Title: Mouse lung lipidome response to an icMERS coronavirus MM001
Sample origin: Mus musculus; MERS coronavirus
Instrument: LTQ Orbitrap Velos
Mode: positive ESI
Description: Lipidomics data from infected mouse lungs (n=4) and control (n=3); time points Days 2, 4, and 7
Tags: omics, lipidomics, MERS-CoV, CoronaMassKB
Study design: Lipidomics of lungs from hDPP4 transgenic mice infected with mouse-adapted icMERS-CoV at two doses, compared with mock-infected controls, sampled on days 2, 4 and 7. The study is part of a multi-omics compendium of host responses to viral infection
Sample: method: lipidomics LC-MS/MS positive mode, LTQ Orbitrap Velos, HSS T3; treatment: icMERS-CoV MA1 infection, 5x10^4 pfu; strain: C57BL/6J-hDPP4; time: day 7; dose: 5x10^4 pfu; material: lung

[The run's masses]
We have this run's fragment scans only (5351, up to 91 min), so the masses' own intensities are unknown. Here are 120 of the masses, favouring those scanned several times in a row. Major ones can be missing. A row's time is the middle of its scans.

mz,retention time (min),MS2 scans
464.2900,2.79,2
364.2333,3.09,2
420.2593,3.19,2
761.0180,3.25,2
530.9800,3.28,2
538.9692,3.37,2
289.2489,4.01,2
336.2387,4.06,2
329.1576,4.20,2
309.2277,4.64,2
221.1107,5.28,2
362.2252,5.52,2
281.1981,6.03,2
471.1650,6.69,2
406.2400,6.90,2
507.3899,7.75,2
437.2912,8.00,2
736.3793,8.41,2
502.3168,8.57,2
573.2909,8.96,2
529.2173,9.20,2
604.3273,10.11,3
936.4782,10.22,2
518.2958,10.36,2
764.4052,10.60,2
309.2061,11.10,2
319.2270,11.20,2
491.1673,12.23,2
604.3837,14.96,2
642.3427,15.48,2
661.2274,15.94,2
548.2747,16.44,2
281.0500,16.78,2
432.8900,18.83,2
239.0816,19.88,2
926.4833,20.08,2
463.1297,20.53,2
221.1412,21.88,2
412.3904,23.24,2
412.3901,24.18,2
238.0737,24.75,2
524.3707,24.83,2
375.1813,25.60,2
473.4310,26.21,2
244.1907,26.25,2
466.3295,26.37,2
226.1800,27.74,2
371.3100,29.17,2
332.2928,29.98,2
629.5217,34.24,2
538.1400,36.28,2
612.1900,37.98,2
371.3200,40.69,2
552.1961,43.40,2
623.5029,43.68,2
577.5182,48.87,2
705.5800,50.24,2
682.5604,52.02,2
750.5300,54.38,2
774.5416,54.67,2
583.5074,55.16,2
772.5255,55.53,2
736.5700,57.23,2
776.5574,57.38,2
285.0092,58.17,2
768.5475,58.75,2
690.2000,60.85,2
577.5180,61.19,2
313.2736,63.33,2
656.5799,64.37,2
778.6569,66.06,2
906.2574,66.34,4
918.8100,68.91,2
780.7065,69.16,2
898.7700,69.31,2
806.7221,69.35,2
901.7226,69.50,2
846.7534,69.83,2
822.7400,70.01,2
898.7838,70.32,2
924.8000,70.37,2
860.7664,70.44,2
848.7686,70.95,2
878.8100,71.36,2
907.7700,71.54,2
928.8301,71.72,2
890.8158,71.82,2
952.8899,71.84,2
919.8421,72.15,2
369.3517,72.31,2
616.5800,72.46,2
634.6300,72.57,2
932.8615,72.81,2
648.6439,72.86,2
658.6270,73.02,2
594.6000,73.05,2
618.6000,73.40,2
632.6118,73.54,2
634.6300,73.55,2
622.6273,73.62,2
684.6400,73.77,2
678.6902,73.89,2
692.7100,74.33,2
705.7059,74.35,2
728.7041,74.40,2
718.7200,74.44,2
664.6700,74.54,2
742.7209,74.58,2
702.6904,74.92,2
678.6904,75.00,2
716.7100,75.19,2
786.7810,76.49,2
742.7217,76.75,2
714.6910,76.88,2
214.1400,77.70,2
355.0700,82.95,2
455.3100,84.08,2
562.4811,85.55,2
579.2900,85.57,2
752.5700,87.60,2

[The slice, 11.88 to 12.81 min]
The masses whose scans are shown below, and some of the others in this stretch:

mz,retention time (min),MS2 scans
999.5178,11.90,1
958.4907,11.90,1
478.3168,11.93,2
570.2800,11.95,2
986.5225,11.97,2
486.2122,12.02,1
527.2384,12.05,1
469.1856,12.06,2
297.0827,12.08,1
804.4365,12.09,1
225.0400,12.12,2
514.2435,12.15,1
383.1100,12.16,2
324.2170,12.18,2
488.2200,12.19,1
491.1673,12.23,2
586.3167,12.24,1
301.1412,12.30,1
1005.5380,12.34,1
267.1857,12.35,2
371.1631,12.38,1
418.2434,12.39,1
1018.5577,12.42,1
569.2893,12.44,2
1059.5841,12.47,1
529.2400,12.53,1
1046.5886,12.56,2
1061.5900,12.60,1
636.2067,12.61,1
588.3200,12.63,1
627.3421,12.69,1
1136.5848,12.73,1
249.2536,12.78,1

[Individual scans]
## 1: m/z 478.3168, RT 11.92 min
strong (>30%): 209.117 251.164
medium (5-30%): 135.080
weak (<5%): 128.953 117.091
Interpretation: [M+NH4]+ of C27H40O6; best candidate, uncertain: CC(C)OCC(O)COc1ccc(C(C)(C)c2ccc(OCC(O)COC(C)C)cc2)cc1. (p = 0.60). Class: Benzene and substituted derivatives.
Possible structures for C27H40O6 [M+NH4]+ (probability): CC(C)OCC(O)COc1ccc(C(C)(C)c2ccc(OCC(O)COC(C)C)cc2)cc1, p=60%; not listed, p=40%
Fragment ions: 135.080 C9H11O+; 209.117 C12H17O3+; 251.164 C15H23O3+

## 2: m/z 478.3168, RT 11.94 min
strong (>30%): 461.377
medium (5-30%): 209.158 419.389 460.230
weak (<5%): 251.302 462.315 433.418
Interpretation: Ion formula C27H44NO6+; adduct and structure open. A better scan would help confirm this. Some main peaks are unassigned, so the spectrum may be mixed.

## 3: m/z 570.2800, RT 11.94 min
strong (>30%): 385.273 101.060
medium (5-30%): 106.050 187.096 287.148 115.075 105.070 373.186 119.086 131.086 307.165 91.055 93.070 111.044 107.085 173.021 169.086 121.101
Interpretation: Tentative: LPS 22:6 (C28H44NO9P, [M+H]+). Belongs to lysophosphatidylserine.
Fragment ions: 91.055 C7H7+; 93.070 C7H9+; 105.070 C8H9+; 106.050 C3H8NO3+; 107.085 C8H11+; 119.086 C9H11+; 121.101 C9H13+; 131.086 C10H11+; 173.021 C3H10O6P+

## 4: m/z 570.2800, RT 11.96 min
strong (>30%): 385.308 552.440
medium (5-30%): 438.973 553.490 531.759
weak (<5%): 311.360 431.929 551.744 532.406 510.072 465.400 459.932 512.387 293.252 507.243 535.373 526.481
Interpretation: Ion formula C28H45NO9P+; adduct and structure open. (p = 0.98). Class: Glycerophospholipids. A better scan would help confirm this.
Fragment ions: 385.308 C26H41O2+

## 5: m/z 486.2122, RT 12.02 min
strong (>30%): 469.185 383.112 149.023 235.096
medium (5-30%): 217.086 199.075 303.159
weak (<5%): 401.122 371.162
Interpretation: Ion C26H32NO8+, likely [M+NH4]+ of C26H28O8; structure open. (p = 0.79).
Possible structures for C26H28O8 [M+NH4]+ (probability): CC1(C)COC(=O)c2ccc(cc2)C(=O)OCC(C)(C)COC(=O)c2ccc(cc2)C(=O)OC1, p=12%; CC1(C)COC(=O)c2cccc(c2)C(=O)OCC(C)(C)COC(=O)c2cccc(c2)C(=O)OC1, p=12%; CC1(C)COC(=O)c2ccccc2C(=O)OCC(C)(C)COC(=O)c2ccccc2C(=O)OC1, p=12%; O=C1OCCCCCOC(=O)c2ccc(cc2)C(=O)OCCCCCOC(=O)c2ccc1cc2, p=4%; not listed, p=60%
Fragment ions: 149.023 C8H5O3+; 199.075 C13H11O2+; 217.086 C13H13O3+; 235.096 C13H15O4+; 303.159 C18H23O4+; 383.112 C21H19O7+; 469.185 C26H29O8+

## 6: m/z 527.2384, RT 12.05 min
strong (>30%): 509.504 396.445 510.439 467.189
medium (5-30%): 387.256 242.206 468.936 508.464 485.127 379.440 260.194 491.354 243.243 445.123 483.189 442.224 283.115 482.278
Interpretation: Ion formula probably C28H35N2O8+. This ion alone may not settle the call. Some main peaks are unassigned, so the spectrum may be mixed.

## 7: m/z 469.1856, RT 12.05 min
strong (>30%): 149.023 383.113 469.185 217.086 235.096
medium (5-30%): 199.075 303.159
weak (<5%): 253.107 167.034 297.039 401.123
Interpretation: Comes out with scan 5, and the two masses fit one molecule, C26H28O8, as [M+NH4]+ there and [M+H]+ here. That would make the ion C26H29O8+.
Fragment ions: 149.023 C8H5O3+; 199.075 C13H11O2+; 217.086 C13H13O3+; 235.096 C13H15O4+; 303.159 C18H23O4+; 383.113 C21H19O7+; 469.185 precursor

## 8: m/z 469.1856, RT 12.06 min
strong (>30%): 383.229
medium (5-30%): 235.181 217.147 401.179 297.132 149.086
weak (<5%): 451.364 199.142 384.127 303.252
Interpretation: Appears at about the same time as scan 5, and the two masses fit one molecule, C26H28O8, as [M+NH4]+ there and [M+H]+ here. So this ion is probably C26H29O8+.

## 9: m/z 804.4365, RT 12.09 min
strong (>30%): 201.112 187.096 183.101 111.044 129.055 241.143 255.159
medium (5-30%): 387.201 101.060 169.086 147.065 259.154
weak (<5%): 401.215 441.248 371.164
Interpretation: Ion C39H66NO16+, likely [M+NH4]+ of C39H62O16; structure open. (p = 0.96).
Fragment ions: 101.060 C5H9O2+; 111.044 C6H7O2+; 129.055 C6H9O3+; 147.065 C6H11O4+; 169.086 C9H13O3+; 183.101 C10H15O3+; 187.096 C9H15O4+; 201.112 C10H17O4+; 241.143 C13H21O4+; 255.159 C14H23O4+; 259.154 C13H23O5+; 387.201 C19H31O8+; 401.215 C20H33O8+

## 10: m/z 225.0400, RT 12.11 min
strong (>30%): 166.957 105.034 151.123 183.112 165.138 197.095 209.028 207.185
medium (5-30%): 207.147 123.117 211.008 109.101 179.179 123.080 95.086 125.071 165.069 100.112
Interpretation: Formula: undetermined. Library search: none.

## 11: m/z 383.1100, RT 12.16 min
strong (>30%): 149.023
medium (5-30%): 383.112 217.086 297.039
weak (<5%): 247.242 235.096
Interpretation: Ion formula probably C21H19O7+. (p = 0.64).
Fragment ions: 149.023 C8H5O3+; 217.086 C13H13O3+; 297.039 C16H9O6+; 383.112 precursor

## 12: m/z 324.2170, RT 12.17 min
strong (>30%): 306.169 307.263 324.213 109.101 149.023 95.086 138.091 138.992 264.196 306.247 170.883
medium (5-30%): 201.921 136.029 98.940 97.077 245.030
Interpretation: Ion formula probably C18H30NO4+. The call may need more than this one scan.

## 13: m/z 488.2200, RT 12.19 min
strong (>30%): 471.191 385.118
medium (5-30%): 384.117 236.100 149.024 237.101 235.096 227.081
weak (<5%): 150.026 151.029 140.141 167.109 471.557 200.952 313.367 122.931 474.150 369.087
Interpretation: Formula candidates: C25H31FN3O6+, score 0.22. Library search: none.

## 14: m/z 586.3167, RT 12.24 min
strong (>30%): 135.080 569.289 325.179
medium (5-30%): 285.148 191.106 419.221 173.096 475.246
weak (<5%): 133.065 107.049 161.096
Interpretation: [M+NH4]+ of C36H40O6; a weak lead is CC(C)(c1ccc(O)cc1)c1ccc(OCC(O)COc2ccc(C(C)(C)c3ccc(OCC4CO4)cc3)cc2)cc1 or something close to it. (p = 0.50). Class: Benzene and substituted derivatives.
Possible structures for C36H40O6 [M+NH4]+ (probability): CC(C)(c1ccc(O)cc1)c1ccc(OCC(O)COc2ccc(C(C)(C)c3ccc(OCC4CO4)cc3)cc2)cc1, p=22%; CC1(C)c2ccc(cc2)OCC(O)COc2ccc(cc2)C(C)(C)c2ccc(cc2)OCC(O)COc2ccc1cc2, p=22%; not listed, p=56%
Fragment ions: 107.049 C7H7O+; 133.065 C9H9O+; 135.080 C9H11O+; 173.096 C12H13O+; 191.106 C12H15O2+; 285.148 C18H21O3+; 325.179 C21H25O3+; 419.221 C27H31O4+; 475.246 C30H35O5+; 569.289 C36H41O6+

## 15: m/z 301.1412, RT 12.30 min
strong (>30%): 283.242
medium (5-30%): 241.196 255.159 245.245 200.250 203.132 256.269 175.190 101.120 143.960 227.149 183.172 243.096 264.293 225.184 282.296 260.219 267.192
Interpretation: Ion formula C16H22NaO4+; adduct and structure open. This ion alone may not settle the call.

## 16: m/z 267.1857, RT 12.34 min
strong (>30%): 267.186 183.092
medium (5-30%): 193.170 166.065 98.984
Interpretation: Ion formula C18H23N2+; adduct and structure open. (p = 1.00).
Possible structures for C18H22N2 [M+H]+ (probability): CC(C)CC(C)N=C1C=CC(=Nc2ccccc2)C=C1, p=30%; CCC(C)C(C)N=C1C=CC(=Nc2ccccc2)C=C1, p=4%; not listed, p=66%
Fragment ions: 166.065 C12H8N+; 183.092 C12H11N2+; 267.186 precursor

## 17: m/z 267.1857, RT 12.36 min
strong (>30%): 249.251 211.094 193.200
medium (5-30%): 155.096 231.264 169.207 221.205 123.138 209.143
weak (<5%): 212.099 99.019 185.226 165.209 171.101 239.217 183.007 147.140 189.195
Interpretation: Ion formula C18H23N2+; adduct and structure open. A better scan would help confirm this. Some main peaks are unassigned, so the spectrum may be mixed.

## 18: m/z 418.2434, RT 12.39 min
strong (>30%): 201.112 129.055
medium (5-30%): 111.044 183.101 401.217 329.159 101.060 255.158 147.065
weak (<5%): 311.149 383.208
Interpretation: Ion formula C20H36NO8+; adduct and structure open. (p = 1.00).
Fragment ions: 101.060 C5H9O2+; 111.044 C6H7O2+; 129.055 C6H9O3+; 147.065 C6H11O4+; 183.101 C10H15O3+; 201.112 C10H17O4+; 255.158 C14H23O4+; 329.159 C16H25O7+; 401.217 C20H33O8+

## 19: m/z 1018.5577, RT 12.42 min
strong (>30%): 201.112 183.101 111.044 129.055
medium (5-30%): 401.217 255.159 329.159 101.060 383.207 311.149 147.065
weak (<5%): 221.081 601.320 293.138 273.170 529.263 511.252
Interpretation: Ion C50H84NO20+, likely [M+NH4]+ of C50H80O20; structure open. (p = 0.86).
Possible structures for C50H80O20 [M+NH4]+ (probability): O=C1CCCCC(=O)OCCCCOC(=O)CCCCC(=O)OCCCCOC(=O)CCCCC(=O)OCCCCOC(=O)CCCCC(=O)OCCCCOC(=O)CCCCC(=O)OCCCCO1, p=25%; not listed, p=75%
Fragment ions: 101.060 C5H9O2+; 111.044 C6H7O2+; 129.055 C6H9O3+; 147.065 C6H11O4+; 183.101 C10H15O3+; 201.112 C10H17O4+; 255.159 C14H23O4+; 311.149 C16H23O6+; 329.159 C16H25O7+; 383.207 C20H31O7+; 401.217 C20H33O8+

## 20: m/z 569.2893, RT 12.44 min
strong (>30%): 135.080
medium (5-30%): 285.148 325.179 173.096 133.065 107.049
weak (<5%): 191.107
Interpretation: [M+H]+ of C36H40O6; a weak lead is CC(C)(c1ccc(O)cc1)c1ccc(OCC(O)COc2ccc(C(C)(C)c3ccc(OCC4CO4)cc3)cc2)cc1 or something close to it. (p = 0.51). Class: Benzene and substituted derivatives.
Fragment ions: 107.049 C7H7O+; 133.065 C9H9O+; 135.080 C9H11O+; 173.096 C12H13O+; 285.148 C18H21O3+; 325.179 C21H25O3+

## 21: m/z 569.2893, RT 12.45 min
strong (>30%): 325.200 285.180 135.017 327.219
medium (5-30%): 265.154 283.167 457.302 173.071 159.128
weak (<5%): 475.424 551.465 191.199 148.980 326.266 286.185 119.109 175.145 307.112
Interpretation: Ion formula probably C36H41O6+. A better scan would help confirm this. Some main peaks are unassigned, so the spectrum may be mixed.

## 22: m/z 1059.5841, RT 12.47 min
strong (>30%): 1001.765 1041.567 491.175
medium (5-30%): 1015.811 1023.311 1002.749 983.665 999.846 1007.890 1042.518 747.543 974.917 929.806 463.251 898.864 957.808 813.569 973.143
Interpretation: Ion formula probably C52H87N2O20+. This ion alone may not settle the call.

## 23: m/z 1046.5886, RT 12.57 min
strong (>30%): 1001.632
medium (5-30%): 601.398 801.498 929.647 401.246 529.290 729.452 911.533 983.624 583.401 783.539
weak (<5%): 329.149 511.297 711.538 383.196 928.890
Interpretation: Ion formula probably C52H88NO20+. A better scan would help confirm this. Some main peaks are unassigned, so the spectrum may be mixed.

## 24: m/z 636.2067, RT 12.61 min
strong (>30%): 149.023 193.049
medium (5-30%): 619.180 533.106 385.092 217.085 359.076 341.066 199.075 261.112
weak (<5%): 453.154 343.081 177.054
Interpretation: Ion C33H34NO12+, likely [M+NH4]+ of C33H30O12; structure open. (p = 0.87).
Fragment ions: 149.023 C8H5O3+; 193.049 C10H9O4+; 199.075 C13H11O2+; 217.085 C13H13O3+; 261.112 C15H17O4+; 341.066 C18H13O7+; 359.076 C18H15O8+; 385.092 C20H17O8+; 453.154 C25H25O8+; 533.106 C28H21O11+; 619.180 C33H31O12+

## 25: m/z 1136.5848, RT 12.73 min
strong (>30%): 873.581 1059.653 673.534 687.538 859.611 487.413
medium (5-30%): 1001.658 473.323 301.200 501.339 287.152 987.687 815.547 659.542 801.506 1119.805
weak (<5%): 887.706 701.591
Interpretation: Ion C54H90NO24+, likely [M+NH4]+ of C54H86O24; structure open.

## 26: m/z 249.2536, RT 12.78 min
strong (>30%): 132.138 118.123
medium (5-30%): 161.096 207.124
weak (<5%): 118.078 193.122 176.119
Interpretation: Fragments with one fitting formula: 132.138 C7H18NO+, 118.123 C6H16NO+. Formula: undetermined. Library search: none.

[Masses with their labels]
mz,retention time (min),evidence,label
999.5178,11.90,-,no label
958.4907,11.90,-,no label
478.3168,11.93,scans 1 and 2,"tentatively CC(C)OCC(O)COc1ccc(C(C)(C)c2ccc(OCC(O)COC(C)C)cc2)cc1, C27H40O6 [M+NH4]+, usually a lab contaminant"
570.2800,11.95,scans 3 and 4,"tentatively LPS 22:6 or an isomer, C28H44NO9P [M+H]+"
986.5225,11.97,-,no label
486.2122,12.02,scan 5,probably C26H28O8 [M+NH4]+
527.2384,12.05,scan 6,tentatively C28H35N2O8+ (the spectrum may be mixed)
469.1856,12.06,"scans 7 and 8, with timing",probably [M+H]+ of the molecule that gives 486.2122 (C26H28O8)
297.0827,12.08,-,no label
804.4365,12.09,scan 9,probably C39H62O16 [M+NH4]+
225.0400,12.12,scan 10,no label
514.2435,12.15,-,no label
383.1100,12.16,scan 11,tentatively C21H19O7+
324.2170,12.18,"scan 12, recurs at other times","tentatively C18H30NO4+ (perhaps background, or a peak's tail)"
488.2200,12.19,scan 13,no label
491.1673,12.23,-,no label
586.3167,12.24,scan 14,"tentatively CC(C)(c1ccc(O)cc1)c1ccc(OCC(O)COc2ccc(C(C)(C)c3ccc(OCC4CO4)cc3)cc2)cc1 or an isomer, C36H40O6 [M+NH4]+, usually a lab contaminant"
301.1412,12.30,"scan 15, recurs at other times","probably C16H22NaO4+ (perhaps background, or a peak's tail)"
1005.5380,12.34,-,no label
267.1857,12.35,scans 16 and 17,C18H23N2+
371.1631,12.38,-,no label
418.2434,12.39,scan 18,C20H36NO8+
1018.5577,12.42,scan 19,probably C50H80O20 [M+NH4]+
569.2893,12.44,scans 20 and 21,"tentatively CC(C)(c1ccc(O)cc1)c1ccc(OCC(O)COc2ccc(C(C)(C)c3ccc(OCC4CO4)cc3)cc2)cc1 or an isomer, C36H40O6 [M+H]+, usually a lab contaminant"
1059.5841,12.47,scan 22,tentatively C52H87N2O20+
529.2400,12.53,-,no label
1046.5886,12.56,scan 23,tentatively C52H88NO20+ (the spectrum may be mixed)
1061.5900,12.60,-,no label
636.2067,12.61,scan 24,probably C33H30O12 [M+NH4]+
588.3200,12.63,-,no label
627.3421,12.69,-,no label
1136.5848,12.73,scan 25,probably C54H86O24 [M+NH4]+
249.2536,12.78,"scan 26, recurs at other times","no label (perhaps background, or a peak's tail)"

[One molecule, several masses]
- At 12.02 min, 2 masses probably come from one molecule, C26H28O8: 486.2122 [M+NH4]+ and 469.1856 [M+H]+.